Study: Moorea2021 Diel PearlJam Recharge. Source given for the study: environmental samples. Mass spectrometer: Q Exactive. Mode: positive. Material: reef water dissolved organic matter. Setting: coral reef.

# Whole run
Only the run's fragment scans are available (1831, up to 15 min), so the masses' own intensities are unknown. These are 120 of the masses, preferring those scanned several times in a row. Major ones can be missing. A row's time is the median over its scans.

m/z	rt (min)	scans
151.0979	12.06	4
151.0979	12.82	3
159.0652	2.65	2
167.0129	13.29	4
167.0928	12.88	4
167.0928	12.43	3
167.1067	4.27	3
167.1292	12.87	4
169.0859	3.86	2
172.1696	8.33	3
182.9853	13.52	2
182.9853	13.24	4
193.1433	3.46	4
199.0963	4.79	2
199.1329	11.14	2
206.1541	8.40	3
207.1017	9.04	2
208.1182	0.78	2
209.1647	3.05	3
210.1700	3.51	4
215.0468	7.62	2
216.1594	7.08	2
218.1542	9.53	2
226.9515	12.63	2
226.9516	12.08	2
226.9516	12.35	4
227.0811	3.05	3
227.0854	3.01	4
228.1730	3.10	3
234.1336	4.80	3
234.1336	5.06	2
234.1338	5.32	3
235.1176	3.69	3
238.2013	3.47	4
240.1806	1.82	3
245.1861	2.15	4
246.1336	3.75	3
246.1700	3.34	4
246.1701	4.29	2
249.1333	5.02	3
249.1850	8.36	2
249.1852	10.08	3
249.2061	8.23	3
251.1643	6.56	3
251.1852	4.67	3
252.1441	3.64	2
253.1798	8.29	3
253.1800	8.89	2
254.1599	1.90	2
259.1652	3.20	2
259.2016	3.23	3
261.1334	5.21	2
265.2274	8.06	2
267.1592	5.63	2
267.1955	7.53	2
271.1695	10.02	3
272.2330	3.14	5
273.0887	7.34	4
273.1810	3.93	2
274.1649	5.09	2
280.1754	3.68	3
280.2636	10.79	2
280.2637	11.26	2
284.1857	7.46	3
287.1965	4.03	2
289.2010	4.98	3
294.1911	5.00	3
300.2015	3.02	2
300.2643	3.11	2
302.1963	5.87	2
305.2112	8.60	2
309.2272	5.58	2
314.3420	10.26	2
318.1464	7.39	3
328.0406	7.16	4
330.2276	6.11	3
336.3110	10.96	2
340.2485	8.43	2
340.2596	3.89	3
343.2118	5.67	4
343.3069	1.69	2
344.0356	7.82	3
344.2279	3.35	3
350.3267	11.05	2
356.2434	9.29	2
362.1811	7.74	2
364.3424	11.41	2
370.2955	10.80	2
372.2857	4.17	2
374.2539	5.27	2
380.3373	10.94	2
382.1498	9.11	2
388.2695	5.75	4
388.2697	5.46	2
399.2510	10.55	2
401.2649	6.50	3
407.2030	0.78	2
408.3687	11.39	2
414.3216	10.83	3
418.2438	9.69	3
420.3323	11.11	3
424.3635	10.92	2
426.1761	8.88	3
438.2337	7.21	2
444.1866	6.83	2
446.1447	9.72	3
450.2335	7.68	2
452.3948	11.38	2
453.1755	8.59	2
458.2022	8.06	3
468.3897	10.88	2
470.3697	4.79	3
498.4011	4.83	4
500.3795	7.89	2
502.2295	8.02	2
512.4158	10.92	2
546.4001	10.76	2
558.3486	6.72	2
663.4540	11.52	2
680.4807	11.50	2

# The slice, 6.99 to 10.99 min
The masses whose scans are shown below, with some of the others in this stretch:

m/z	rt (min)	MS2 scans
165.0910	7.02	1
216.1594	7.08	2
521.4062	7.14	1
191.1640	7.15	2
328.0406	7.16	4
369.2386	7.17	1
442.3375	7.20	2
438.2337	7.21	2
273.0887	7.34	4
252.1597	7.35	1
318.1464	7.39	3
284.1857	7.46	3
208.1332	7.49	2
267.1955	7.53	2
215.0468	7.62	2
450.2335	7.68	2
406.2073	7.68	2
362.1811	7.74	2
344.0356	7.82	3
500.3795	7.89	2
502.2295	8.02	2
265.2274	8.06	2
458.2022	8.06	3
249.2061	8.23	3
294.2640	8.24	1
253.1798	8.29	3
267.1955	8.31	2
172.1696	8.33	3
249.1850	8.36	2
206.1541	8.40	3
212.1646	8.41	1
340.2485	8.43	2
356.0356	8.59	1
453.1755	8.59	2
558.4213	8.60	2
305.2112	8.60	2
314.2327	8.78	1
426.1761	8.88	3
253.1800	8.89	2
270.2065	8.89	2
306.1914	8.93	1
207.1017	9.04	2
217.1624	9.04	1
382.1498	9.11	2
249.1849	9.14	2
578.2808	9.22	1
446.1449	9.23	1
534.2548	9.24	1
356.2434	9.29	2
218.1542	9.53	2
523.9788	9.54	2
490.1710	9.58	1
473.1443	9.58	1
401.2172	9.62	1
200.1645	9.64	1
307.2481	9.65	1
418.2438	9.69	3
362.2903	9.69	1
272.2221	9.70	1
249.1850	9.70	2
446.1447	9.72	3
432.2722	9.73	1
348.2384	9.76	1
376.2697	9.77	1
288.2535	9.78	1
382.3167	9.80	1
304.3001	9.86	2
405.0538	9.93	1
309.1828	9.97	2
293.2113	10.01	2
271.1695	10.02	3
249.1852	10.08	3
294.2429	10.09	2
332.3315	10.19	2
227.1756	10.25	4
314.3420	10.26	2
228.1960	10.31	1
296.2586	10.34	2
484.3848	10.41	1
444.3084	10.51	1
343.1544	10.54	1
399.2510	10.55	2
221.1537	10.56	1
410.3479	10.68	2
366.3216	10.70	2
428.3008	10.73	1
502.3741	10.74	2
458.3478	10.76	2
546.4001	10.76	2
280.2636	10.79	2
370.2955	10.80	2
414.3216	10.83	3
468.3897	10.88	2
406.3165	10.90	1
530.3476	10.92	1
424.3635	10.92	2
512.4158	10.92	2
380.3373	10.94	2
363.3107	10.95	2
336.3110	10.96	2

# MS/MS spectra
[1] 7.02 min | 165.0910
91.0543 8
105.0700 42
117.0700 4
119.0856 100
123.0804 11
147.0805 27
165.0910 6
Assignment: Composition C10H13O2+; not identified further.
Peak formulas, by exact mass:
165.0910 = precursor
147.0805 = C10H11O+ (H2O lost)
123.0804 = C8H11O+ (C2H2O lost)
119.0856 = C9H11+ (CH2O2 lost)
117.0700 = C9H9+ (CH4O2 lost)
105.0700 = C8H9+ (C2H4O2 lost)
91.0543 = C7H7+ (C3H6O2 lost)

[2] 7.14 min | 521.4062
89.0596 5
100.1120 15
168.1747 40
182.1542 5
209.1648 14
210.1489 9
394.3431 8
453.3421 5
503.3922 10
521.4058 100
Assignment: Likely formula C29H52N4O4 ([M+H]+, ion C29H53N4O4+).
Peak formulas, by exact mass:
521.4058 = precursor
394.3431 = C23H44N3O2+ (C6H9NO2 lost)
210.1489 = C12H20NO2+
209.1648 = C12H21N2O+
182.1542 = C11H20NO+
168.1747 = C11H22N+
100.1120 = C6H14N+

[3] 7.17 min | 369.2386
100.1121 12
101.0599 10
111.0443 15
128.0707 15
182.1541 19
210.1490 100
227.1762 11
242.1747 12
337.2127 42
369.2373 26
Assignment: Composition C19H33N2O5+; not identified further.
Peak formulas, by exact mass:
369.2373 = precursor
337.2127 = C18H29N2O4+ (CH4O lost)
242.1747 = C13H24NO3+ (C6H9NO2 lost)
227.1762 = C12H23N2O2+ (C7H10O3 lost)
210.1490 = C12H20NO2+ (C7H13NO3 lost)
182.1541 = C11H20NO+ (C8H13NO4 lost)
128.0707 = C6H10NO2+
111.0443 = C6H7O2+
101.0599 = C5H9O2+
100.1121 = C6H14N+

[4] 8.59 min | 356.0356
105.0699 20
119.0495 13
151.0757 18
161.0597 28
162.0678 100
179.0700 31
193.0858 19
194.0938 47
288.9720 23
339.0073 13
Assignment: By mass alone: 151.0757 C9H11O2+, 105.0699 C8H9+. Candidate ion formulas, none certain: C15H15ClNO5S+, score 0.39. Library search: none.

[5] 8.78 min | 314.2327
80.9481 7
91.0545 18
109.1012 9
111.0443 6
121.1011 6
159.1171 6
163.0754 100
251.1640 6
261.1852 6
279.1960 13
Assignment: Best ion formula, uncertain: C17H32NO4+.
Peak formulas, by exact mass:
279.1960 = C17H27O3+ (H2O + NH3 lost)
261.1852 = C17H25O2+ (2 H2O + NH3 lost)
251.1640 = C15H23O3+
163.0754 = C10H11O2+
159.1171 = C12H15+
121.1011 = C9H13+ (C8H19NO4 lost)
111.0443 = C6H7O2+
109.1012 = C8H13+
91.0545 = C7H7+

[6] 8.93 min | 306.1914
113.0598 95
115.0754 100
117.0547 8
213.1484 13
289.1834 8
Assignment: Likely formula C14H24O6 ([M+NH4]+, ion C14H28NO6+).
Peak formulas, by exact mass:
213.1484 = C12H21O3+ (C2H7NO3 lost)
117.0547 = C5H9O3+ (C9H19NO3 lost)
115.0754 = C6H11O2+ (C8H17NO4 lost)
113.0598 = C6H9O2+ (C8H19NO4 lost)

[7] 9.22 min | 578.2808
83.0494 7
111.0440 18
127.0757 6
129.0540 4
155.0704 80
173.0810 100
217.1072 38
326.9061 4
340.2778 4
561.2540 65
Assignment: Likely formula C26H40O13 ([M+NH4]+, ion C26H44NO13+).
Peak formulas, by exact mass:
561.2540 = C26H41O13+ (NH3 lost)
217.1072 = C10H17O5+
173.0810 = C8H13O4+
155.0704 = C8H11O3+
129.0540 = C6H9O3+
127.0757 = C7H11O2+
111.0440 = C6H7O2+
83.0494 = C5H7O+

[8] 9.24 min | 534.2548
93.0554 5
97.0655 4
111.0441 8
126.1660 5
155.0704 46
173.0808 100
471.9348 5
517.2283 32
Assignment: Likely formula C24H36O12 ([M+NH4]+, ion C24H40NO12+).
Candidates for C24H36O12 [M+NH4]+, with the chance of each:
O=C1CCCCC(=O)OCCOC(=O)CCCCC(=O)OCCOC(=O)CCCCC(=O)OCCO1 (in silico), p=0.22
not listed, p=0.78
Peak formulas, by exact mass:
517.2283 = C24H37O12+ (NH3 lost)
173.0808 = C8H13O4+
155.0704 = C8H11O3+
111.0441 = C6H7O2+
97.0655 = C6H9O+
93.0554 = C3H9O3+

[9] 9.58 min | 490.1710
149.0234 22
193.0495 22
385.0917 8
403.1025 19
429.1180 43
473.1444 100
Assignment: Likely formula C24H24O10 ([M+NH4]+, ion C24H28NO10+).
Candidates for C24H24O10 [M+NH4]+, with the chance of each:
O=C1OCCOCCOC(=O)c2ccc(cc2)C(=O)OCCOCCOC(=O)c2ccc1cc2, p=0.22
O=C1OCCOCCOC(=O)c2cccc(c2)C(=O)OCCOCCOC(=O)c2cccc1c2, p=0.13
O=C1OCCOCCOC(=O)c2ccccc2C(=O)OCCOCCOC(=O)c2ccccc21, p=0.05
not listed, p=0.60
Peak formulas, by exact mass:
473.1444 = C24H25O10+ (NH3 lost)
429.1180 = C22H21O9+ (C2H7NO lost)
403.1025 = C20H19O9+ (C4H9NO lost)
385.0917 = C20H17O8+ (C4H11NO2 lost)
193.0495 = C10H9O4+
149.0234 = C8H5O3+

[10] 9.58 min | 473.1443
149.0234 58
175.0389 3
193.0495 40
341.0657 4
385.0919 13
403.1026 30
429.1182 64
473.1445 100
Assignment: Elutes with scan 9, and together they fit one molecule, C24H24O10, as [M+NH4]+ there and [M+H]+ here. The ion is then C24H25O10+.
Peak formulas, by exact mass:
473.1445 = precursor
429.1182 = C22H21O9+ (C2H4O lost)
403.1026 = C20H19O9+ (C4H6O lost)
385.0919 = C20H17O8+ (C4H8O2 lost)
341.0657 = C18H13O7+ (C6H12O3 lost)
193.0495 = C10H9O4+
175.0389 = C10H7O3+
149.0234 = C8H5O3+

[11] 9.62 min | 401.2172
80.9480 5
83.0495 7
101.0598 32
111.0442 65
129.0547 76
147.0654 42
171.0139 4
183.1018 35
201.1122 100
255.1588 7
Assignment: Composition C20H33O8+; not identified further.
Peak formulas, by exact mass:
255.1588 = C14H23O4+ (C6H10O4 lost)
201.1122 = C10H17O4+
183.1018 = C10H15O3+
147.0654 = C6H11O4+
129.0547 = C6H9O3+
111.0442 = C6H7O2+
101.0598 = C5H9O2+
83.0495 = C5H7O+

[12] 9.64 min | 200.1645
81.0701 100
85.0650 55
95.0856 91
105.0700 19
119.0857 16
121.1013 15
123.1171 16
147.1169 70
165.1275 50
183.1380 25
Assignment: Composition C11H22NO2+; not identified further.
Peak formulas, by exact mass:
183.1380 = C11H19O2+ (NH3 lost)
165.1275 = C11H17O+ (H2O + NH3 lost)
147.1169 = C11H15+ (2 H2O + NH3 lost)
123.1171 = C9H15+ (C2H7NO2 lost)
121.1013 = C9H13+
119.0857 = C9H11+
105.0700 = C8H9+
95.0856 = C7H11+ (C4H11NO2 lost)
85.0650 = C5H9O+ (C6H13NO lost)
81.0701 = C6H9+ (C5H13NO2 lost)

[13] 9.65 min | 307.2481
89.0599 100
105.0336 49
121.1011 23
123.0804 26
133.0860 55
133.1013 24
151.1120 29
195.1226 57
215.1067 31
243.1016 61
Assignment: Likely formula C16H34O5 ([M+H]+, ion C16H35O5+).
Candidates for C16H34O5 [M+H]+, with the chance of each:
CCCCCCCCOCCOCCOCCOCCO, p=0.21
not listed, p=0.79
Peak formulas, by exact mass:
195.1226 = C8H19O5+ (C8H16 lost)
151.1120 = C10H15O+
133.1013 = C10H13+
133.0860 = C6H13O3+ (C10H22O2 lost)
123.0804 = C8H11O+
121.1011 = C9H13+
89.0599 = C4H9O2+

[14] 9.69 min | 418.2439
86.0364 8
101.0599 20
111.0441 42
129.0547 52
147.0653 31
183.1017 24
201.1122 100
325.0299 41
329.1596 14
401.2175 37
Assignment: Composition C20H36NO8+; not identified further.
Peak formulas, by exact mass:
401.2175 = C20H33O8+ (NH3 lost)
329.1596 = C16H25O7+ (C4H11NO lost)
201.1122 = C10H17O4+
183.1017 = C10H15O3+
147.0653 = C6H11O4+
129.0547 = C6H9O3+
111.0441 = C6H7O2+
101.0599 = C5H9O2+

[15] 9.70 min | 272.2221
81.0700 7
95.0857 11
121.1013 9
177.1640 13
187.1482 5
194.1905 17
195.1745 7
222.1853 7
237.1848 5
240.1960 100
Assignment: Composition C15H30NO3+; not identified further.
Peak formulas, by exact mass:
240.1960 = C14H26NO2+ (CH4O lost)
237.1848 = C15H25O2+ (H2O + NH3 lost)
222.1853 = C14H24NO+
195.1745 = C13H23O+ (C2H7NO2 lost)
194.1905 = C13H24N+ (C2H6O3 lost)
187.1482 = C14H19+
177.1640 = C13H21+
121.1013 = C9H13+
95.0857 = C7H11+ (C8H19NO3 lost)
81.0700 = C6H9+ (C9H21NO3 lost)

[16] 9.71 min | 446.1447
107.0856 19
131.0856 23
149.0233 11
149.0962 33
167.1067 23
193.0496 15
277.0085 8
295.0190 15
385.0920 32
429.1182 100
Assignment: Best ion formula, uncertain: C22H24NO9+.
Candidates for C22H20O9 [M+NH4]+, with the chance of each:
O=C1OCCOCCOC(=O)c2ccc(cc2)C(=O)OCCOC(=O)c2ccc1cc2, p=0.21
O=C1OCCOCCOC(=O)c2cccc(c2)C(=O)OCCOC(=O)c2cccc1c2, p=0.08
O=C1OCCOCCOC(=O)c2ccccc2C(=O)OCCOC(=O)c2ccccc21, p=0.03
not listed, p=0.68
Peak formulas, by exact mass:
429.1182 = C22H21O9+ (NH3 lost)
385.0920 = C20H17O8+ (C2H7NO lost)
193.0496 = C10H9O4+
167.1067 = C10H15O2+
149.0962 = C10H13O+
149.0233 = C8H5O3+
131.0856 = C10H11+
107.0856 = C8H11+

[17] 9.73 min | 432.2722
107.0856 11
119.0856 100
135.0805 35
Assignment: Composition C23H39NNaO5+; not identified further. This ion alone may not settle the call.
Peak formulas, by exact mass:
135.0805 = C9H11O+
119.0856 = C9H11+
107.0856 = C8H11+

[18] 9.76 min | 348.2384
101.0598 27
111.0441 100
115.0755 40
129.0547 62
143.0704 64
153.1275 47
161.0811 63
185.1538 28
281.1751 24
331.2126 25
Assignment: Likely formula C17H30O6 ([M+NH4]+, ion C17H34NO6+).
Peak formulas, by exact mass:
331.2126 = C17H31O6+ (NH3 lost)
281.1751 = C16H25O4+
185.1538 = C11H21O2+ (C6H13NO4 lost)
161.0811 = C7H13O4+ (C10H21NO2 lost)
153.1275 = C10H17O+ (C7H17NO5 lost)
143.0704 = C7H11O3+
129.0547 = C6H9O3+
115.0755 = C6H11O2+
111.0441 = C6H7O2+
101.0598 = C5H9O2+

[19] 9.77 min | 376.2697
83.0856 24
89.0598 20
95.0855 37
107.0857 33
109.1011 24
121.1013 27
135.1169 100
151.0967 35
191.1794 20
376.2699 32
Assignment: Composition C19H38NO6+; not identified further.
Peak formulas, by exact mass:
376.2699 = precursor
191.1794 = C14H23+
151.0967 = C6H15O4+
135.1169 = C10H15+
121.1013 = C9H13+
109.1011 = C8H13+
107.0857 = C8H11+
95.0855 = C7H11+
89.0598 = C4H9O2+
83.0856 = C6H11+

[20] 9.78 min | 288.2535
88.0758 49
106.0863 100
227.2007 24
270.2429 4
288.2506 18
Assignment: Lauryl diethanolamide, CCCCCCCCCCCC(=O)N(CCO)CCO or a close isomer (C16H33NO3, [M+H]+).
Peak formulas, by exact mass:
288.2506 = precursor
270.2429 = C16H32NO2+ (H2O lost)
227.2007 = C14H27O2+ (C2H7NO lost)
106.0863 = C4H12NO2+ (C12H22O lost)
88.0758 = C4H10NO+

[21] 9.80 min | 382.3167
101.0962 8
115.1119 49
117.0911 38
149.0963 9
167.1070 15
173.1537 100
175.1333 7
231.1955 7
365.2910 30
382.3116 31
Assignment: Likely formula C19H40O6 ([M+NH4]+, ion C19H44NO6+). Likely class: Organooxygen compounds.
Candidates for C19H40O6 [M+NH4]+, with the chance of each:
5,8,11,14-tetramethyl-4,7,10,13,16-pentaoxaicosan-2-ol, CCCCOCC(C)OCC(C)OCC(C)OCC(C)OCC(C)O, p=0.47
CCCCOC(C)COC(C)COC(C)COC(C)COC(C)CO, p=0.11
CC(C)COC(C)COC(C)COC(C)COC(C)COC(C)CO, p=0.09
not listed, p=0.33
Peak formulas, by exact mass:
365.2910 = C19H41O6+ (NH3 lost)
175.1333 = C9H19O3+
173.1537 = C10H21O2+
167.1070 = C10H15O2+
149.0963 = C10H13O+
117.0911 = C6H13O2+
115.1119 = C7H15O+
101.0962 = C6H13O+

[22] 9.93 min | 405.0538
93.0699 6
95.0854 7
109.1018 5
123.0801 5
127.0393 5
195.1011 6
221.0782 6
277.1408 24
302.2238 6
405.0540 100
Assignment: By mass alone: 127.0393 C6H7O3+, 123.0801 C8H11O+, 109.1018 C8H13+, 95.0854 C7H11+, 93.0699 C7H9+. No formula scored well. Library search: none.

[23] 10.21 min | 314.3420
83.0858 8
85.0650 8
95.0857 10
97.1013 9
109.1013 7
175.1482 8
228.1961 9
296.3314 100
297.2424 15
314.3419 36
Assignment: Likely formula C20H43NO ([M+H]+, ion C20H44NO+).
Candidates for C20H43NO [M+H]+, with the chance of each:
Paecilaminol, CCC(C)CC(C)CCCCCCCCCCC(O)C(C)N, p=0.32
3-amino-2-methylnonadecan-4-ol, CCCCCCCCCCCCCCCC(O)C(N)C(C)C, p=0.13
not listed, p=0.55
Peak formulas, by exact mass:
314.3419 = precursor
296.3314 = C20H42N+ (H2O lost)
109.1013 = C8H13+
97.1013 = C7H13+
95.0857 = C7H11+
85.0650 = C5H9O+
83.0858 = C6H11+

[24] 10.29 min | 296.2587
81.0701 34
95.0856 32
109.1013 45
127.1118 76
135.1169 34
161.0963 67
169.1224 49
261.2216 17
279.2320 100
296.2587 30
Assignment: Composition C18H34NO2+; not identified further.
Peak formulas, by exact mass:
296.2587 = precursor
279.2320 = C18H31O2+ (NH3 lost)
261.2216 = C18H29O+ (H2O + NH3 lost)
169.1224 = C10H17O2+ (C8H17N lost)
161.0963 = C11H13O+
135.1169 = C10H15+ (C8H19NO2 lost)
127.1118 = C8H15O+ (C10H19NO lost)
109.1013 = C8H13+ (C10H21NO2 lost)
95.0856 = C7H11+
81.0701 = C6H9+

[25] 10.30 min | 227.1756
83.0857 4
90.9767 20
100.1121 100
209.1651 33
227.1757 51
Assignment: Composition C12H23N2O2+; not identified further.
Peak formulas, by exact mass:
227.1757 = precursor
209.1651 = C12H21N2O+ (H2O lost)
100.1121 = C6H14N+ (C6H9NO2 lost)
83.0857 = C6H11+ (C6H12N2O2 lost)

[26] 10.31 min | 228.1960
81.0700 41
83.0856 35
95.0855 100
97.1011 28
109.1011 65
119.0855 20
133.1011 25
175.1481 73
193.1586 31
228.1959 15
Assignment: Composition C13H26NO2+; not identified further.
Peak formulas, by exact mass:
228.1959 = precursor
193.1586 = C13H21O+ (H2O + NH3 lost)
175.1481 = C13H19+ (2 H2O + NH3 lost)
133.1011 = C10H13+
119.0855 = C9H11+
109.1011 = C8H13+ (C5H13NO2 lost)
97.1011 = C7H13+ (C6H13NO2 lost)
95.0855 = C7H11+ (C6H15NO2 lost)
83.0856 = C6H11+ (C7H15NO2 lost)
81.0700 = C6H9+ (C7H17NO2 lost)

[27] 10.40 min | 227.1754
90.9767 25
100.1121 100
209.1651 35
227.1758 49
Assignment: Composition C12H23N2O2+; not identified further.
Peak formulas, by exact mass:
227.1758 = precursor
209.1651 = C12H21N2O+ (H2O lost)
100.1121 = C6H14N+ (C6H9NO2 lost)

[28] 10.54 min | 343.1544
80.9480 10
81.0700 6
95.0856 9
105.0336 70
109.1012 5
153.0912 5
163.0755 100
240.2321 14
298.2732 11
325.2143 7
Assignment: Composition C20H23O5+; not identified further.
Peak formulas, by exact mass:
163.0755 = C10H11O2+ (C10H12O3 lost)
153.0912 = C9H13O2+ (C11H10O3 lost)
109.1012 = C8H13+
105.0336 = C7H5O+
95.0856 = C7H11+
81.0700 = C6H9+

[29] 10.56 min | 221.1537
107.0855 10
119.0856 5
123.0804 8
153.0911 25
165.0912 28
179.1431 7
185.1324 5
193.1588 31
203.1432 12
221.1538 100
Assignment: Composition C14H21O2+; not identified further.
Peak formulas, by exact mass:
221.1538 = precursor
203.1432 = C14H19O+ (H2O lost)
193.1588 = C13H21O+ (CO lost)
185.1324 = C14H17+ (2 H2O lost)
179.1431 = C12H19O+ (C2H2O lost)
165.0912 = C10H13O2+ (C4H8 lost)
153.0911 = C9H13O2+ (C5H8 lost)
123.0804 = C8H11O+ (C6H10O lost)
119.0856 = C9H11+ (C5H10O2 lost)
107.0855 = C8H11+ (C6H10O2 lost)

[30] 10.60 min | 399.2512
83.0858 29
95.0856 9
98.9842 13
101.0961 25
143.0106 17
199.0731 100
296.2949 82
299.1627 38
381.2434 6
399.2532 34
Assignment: [M+H]+ of C18H39O7P: Tri(butoxyethyl)phosphate, CCCCOCCOP(=O)(OCCOCCCC)OCCOCCCC.
Candidates for C18H39O7P [M+H]+, with the chance of each:
Tri(butoxyethyl)phosphate, CCCCOCCOP(=O)(OCCOCCCC)OCCOCCCC, p=0.90
not listed, p=0.10
Peak formulas, by exact mass:
399.2532 = precursor
299.1627 = C12H28O6P+ from *OP(=O)(OCCOCCCC)OCCOCCCC
199.0731 = C6H16O5P+
143.0106 = C2H8O5P+
101.0961 = C6H13O+ from *CCOCCCC
98.9842 = H4O4P+
95.0856 = C7H11+
83.0858 = C6H11+

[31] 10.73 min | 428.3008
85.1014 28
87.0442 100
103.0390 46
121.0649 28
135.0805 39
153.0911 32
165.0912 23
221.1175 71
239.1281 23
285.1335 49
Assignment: Composition C23H42NO6+; not identified further.
Peak formulas, by exact mass:
285.1335 = C14H21O6+ (C9H21N lost)
239.1281 = C13H19O4+ (C10H23NO2 lost)
221.1175 = C13H17O3+
165.0912 = C10H13O2+
153.0911 = C9H13O2+
135.0805 = C9H11O+
121.0649 = C8H9O+
103.0390 = C4H7O3+
87.0442 = C4H7O2+
85.1014 = C6H13+

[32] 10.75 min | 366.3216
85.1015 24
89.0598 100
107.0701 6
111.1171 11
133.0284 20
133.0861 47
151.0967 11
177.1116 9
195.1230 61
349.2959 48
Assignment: Likely formula C19H40O5 ([M+NH4]+, ion C19H44NO5+).
Candidates for C19H40O5 [M+NH4]+, with the chance of each:
2-[2-[2-(2-undecoxyethoxy)ethoxy]ethoxy]ethanol, CCCCCCCCCCCOCCOCCOCCOCCO, p=0.49
not listed, p=0.51
Peak formulas, by exact mass:
349.2959 = C19H41O5+ (NH3 lost)
195.1230 = C8H19O5+ (C11H25N lost)
151.0967 = C6H15O4+
111.1171 = C8H15+
107.0701 = C4H11O3+
85.1015 = C6H13+

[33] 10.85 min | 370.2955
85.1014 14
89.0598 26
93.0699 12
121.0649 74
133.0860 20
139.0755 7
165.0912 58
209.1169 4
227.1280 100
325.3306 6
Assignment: Likely formula C21H36O4 ([M+NH4]+, ion C21H40NO4+).
Candidates for C21H36O4 [M+NH4]+, with the chance of each:
CCCCCCC(C)(C)c1ccc(OCCOCCOCCO)cc1, p=0.29
not listed, p=0.71
Peak formulas, by exact mass:
227.1280 = C12H19O4+ (C9H21N lost)
165.0912 = C10H13O2+
139.0755 = C8H11O2+
121.0649 = C8H9O+
93.0699 = C7H9+
85.1014 = C6H13+

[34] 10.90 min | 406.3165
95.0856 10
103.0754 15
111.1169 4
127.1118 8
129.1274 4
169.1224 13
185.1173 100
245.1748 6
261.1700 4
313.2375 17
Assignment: Likely formula C21H40O6 ([M+NH4]+, ion C21H44NO6+).
Peak formulas, by exact mass:
313.2375 = C18H33O4+
261.1700 = C13H25O5+ (C8H19NO lost)
245.1748 = C13H25O4+ (C8H19NO2 lost)
185.1173 = C10H17O3+
169.1224 = C10H17O2+
129.1274 = C8H17O+
127.1118 = C8H15O+
111.1169 = C8H15+
103.0754 = C5H11O2+
95.0856 = C7H11+

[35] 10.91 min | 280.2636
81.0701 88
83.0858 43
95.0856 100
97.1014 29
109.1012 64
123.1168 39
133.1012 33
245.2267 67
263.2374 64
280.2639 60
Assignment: Composition C18H34NO+; not identified further. Likely class: Fatty Acyls.
Peak formulas, by exact mass:
280.2639 = precursor
263.2374 = C18H31O+ (NH3 lost)
245.2267 = C18H29+ (H2O + NH3 lost)
133.1012 = C10H13+
123.1168 = C9H15+ (C9H19NO lost)
109.1012 = C8H13+ (C10H21NO lost)
97.1014 = C7H13+ (C11H21NO lost)
95.0856 = C7H11+ (C11H23NO lost)
83.0858 = C6H11+ (C12H23NO lost)
81.0701 = C6H9+ (C12H25NO lost)

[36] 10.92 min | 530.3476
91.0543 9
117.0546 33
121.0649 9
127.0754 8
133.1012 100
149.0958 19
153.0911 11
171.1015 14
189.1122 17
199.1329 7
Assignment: Composition C31H48NO6+; not identified further.
Peak formulas, by exact mass:
199.1329 = C11H19O3+
189.1122 = C9H17O4+
171.1015 = C9H15O3+
153.0911 = C9H13O2+
149.0958 = C10H13O+
133.1012 = C10H13+
127.0754 = C7H11O2+
121.0649 = C8H9O+
117.0546 = C5H9O3+
91.0543 = C7H7+

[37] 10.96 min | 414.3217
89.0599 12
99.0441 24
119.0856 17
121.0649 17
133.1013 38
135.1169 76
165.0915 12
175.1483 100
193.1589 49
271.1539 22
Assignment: Best ion formula, uncertain: C23H44NO5+.
Peak formulas, by exact mass:
271.1539 = C14H23O5+ (C9H21N lost)
193.1589 = C13H21O+
175.1483 = C13H19+
165.0915 = C10H13O2+
135.1169 = C10H15+
133.1013 = C10H13+
121.0649 = C8H9O+
119.0856 = C9H11+
99.0441 = C5H7O2+

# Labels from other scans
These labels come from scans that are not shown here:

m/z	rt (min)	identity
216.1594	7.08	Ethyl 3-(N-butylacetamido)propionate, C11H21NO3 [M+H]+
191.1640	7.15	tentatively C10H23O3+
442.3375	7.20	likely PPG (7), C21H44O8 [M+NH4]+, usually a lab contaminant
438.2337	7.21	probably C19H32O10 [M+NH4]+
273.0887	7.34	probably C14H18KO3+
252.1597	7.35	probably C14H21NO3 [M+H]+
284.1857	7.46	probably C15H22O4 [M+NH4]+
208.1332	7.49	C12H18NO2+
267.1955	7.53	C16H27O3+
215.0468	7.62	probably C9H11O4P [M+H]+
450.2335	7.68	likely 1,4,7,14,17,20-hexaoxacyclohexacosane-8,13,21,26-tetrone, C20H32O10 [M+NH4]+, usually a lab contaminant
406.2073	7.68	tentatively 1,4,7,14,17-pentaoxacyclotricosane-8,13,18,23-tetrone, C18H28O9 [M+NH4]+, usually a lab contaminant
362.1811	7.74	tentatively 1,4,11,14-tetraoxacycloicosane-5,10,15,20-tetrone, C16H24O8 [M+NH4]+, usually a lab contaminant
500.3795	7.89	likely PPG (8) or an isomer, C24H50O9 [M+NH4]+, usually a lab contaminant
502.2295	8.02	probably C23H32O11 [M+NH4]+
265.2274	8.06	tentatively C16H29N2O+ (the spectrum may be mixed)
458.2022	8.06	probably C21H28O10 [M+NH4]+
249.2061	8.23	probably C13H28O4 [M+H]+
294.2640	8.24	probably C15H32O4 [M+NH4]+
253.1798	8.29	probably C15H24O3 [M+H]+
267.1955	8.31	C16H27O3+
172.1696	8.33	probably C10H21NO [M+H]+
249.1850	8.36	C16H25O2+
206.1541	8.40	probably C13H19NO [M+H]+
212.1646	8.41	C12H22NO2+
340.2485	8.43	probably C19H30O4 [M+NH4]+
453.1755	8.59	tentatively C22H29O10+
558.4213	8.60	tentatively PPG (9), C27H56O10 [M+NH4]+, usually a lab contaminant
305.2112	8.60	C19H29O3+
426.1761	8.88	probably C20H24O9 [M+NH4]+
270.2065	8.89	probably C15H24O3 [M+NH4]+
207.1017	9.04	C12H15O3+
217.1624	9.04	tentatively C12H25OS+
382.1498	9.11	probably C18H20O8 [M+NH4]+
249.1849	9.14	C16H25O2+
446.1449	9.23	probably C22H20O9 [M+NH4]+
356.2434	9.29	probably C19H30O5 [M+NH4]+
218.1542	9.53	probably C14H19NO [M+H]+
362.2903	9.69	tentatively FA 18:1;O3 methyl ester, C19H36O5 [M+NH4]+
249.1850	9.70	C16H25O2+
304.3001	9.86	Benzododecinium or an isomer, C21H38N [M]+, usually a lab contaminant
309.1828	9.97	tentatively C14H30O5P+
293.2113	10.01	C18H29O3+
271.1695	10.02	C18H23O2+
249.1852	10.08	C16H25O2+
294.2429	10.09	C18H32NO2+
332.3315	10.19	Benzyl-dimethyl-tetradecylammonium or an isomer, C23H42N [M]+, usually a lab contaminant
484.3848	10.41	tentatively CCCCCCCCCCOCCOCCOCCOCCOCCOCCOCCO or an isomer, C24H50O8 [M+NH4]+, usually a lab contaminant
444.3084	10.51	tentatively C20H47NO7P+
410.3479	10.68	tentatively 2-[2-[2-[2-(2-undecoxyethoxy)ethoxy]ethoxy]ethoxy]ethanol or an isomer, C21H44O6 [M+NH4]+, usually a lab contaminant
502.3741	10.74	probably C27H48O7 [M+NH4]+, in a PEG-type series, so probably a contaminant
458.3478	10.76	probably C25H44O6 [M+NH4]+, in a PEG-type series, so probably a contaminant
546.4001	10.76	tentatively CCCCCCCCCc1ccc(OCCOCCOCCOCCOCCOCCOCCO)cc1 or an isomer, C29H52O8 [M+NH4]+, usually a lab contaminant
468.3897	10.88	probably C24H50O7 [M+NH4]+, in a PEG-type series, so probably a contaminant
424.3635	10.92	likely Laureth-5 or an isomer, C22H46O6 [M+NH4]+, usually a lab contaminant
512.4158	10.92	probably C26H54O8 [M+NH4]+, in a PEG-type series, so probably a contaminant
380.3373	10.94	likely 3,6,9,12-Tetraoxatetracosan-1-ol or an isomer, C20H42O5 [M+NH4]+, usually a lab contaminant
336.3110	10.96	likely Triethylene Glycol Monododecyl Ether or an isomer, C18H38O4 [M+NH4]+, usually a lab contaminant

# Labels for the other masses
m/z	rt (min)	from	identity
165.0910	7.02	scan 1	C10H13O2+
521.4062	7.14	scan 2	probably C29H52N4O4 [M+H]+
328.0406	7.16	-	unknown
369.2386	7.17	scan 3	C19H33N2O5+
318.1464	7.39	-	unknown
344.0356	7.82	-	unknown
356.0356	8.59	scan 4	unknown
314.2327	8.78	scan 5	tentatively C17H32NO4+
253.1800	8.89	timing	probably [M+H]+ of the molecule that gives 270.2065 (C15H24O3)
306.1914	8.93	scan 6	probably C14H24O6 [M+NH4]+
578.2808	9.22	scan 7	probably C26H40O13 [M+NH4]+
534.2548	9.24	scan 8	probably C24H36O12 [M+NH4]+
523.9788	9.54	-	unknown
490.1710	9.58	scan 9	probably C24H24O10 [M+NH4]+
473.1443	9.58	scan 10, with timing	probably [M+H]+ of the molecule that gives 490.1710 (C24H24O10)
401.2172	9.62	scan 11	C20H33O8+
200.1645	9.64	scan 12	C11H22NO2+
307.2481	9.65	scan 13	probably C16H34O5 [M+H]+
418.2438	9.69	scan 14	C20H36NO8+
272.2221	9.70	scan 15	C15H30NO3+
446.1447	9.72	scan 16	tentatively C22H24NO9+
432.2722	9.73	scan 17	probably C23H39NNaO5+
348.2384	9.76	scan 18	probably C17H30O6 [M+NH4]+
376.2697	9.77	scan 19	C19H38NO6+
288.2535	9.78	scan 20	Lauryl diethanolamide or an isomer, C16H33NO3 [M+H]+, usually a lab contaminant
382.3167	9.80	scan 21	probably C19H40O6 [M+NH4]+
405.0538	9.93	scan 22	unknown
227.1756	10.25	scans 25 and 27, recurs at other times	C12H23N2O2+ (perhaps background, or a peak's tail)
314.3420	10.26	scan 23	probably C20H43NO [M+H]+
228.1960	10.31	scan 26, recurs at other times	C13H26NO2+ (perhaps background, or a peak's tail)
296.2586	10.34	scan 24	C18H34NO2+
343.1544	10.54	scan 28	C20H23O5+
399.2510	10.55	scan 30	Tri(butoxyethyl)phosphate, C18H39O7P [M+H]+, usually a lab contaminant
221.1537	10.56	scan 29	C14H21O2+
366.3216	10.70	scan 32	probably C19H40O5 [M+NH4]+, in a PEG-type series, so probably a contaminant
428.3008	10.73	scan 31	C23H42NO6+, in a PEG-type series, so probably a contaminant
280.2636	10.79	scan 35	C18H34NO+
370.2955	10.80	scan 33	probably C21H36O4 [M+NH4]+, in a PEG-type series, so probably a contaminant
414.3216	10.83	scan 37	tentatively C23H44NO5+, in a PEG-type series, so probably a contaminant
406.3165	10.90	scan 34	probably C21H40O6 [M+NH4]+
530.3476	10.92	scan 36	C31H48NO6+
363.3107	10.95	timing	probably [M+H]+ of the molecule that gives 380.3373 (likely 3,6,9,12-Tetraoxatetracosan-1-ol or an isomer), usually a lab contaminant

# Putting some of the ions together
- At 8.89 min, 2 masses probably come from one molecule, C15H24O3: 270.2065 [M+NH4]+ and 253.1800 [M+H]+.
- At 9.58 min, 2 masses probably come from one molecule, C24H24O10: 490.1710 [M+NH4]+ and 473.1443 [M+H]+.
- At 10.94 min, 2 masses probably come from one molecule, likely 3,6,9,12-Tetraoxatetracosan-1-ol or an isomer (C20H42O5), usually a lab contaminant: 380.3373 [M+NH4]+ and 363.3107 [M+H]+.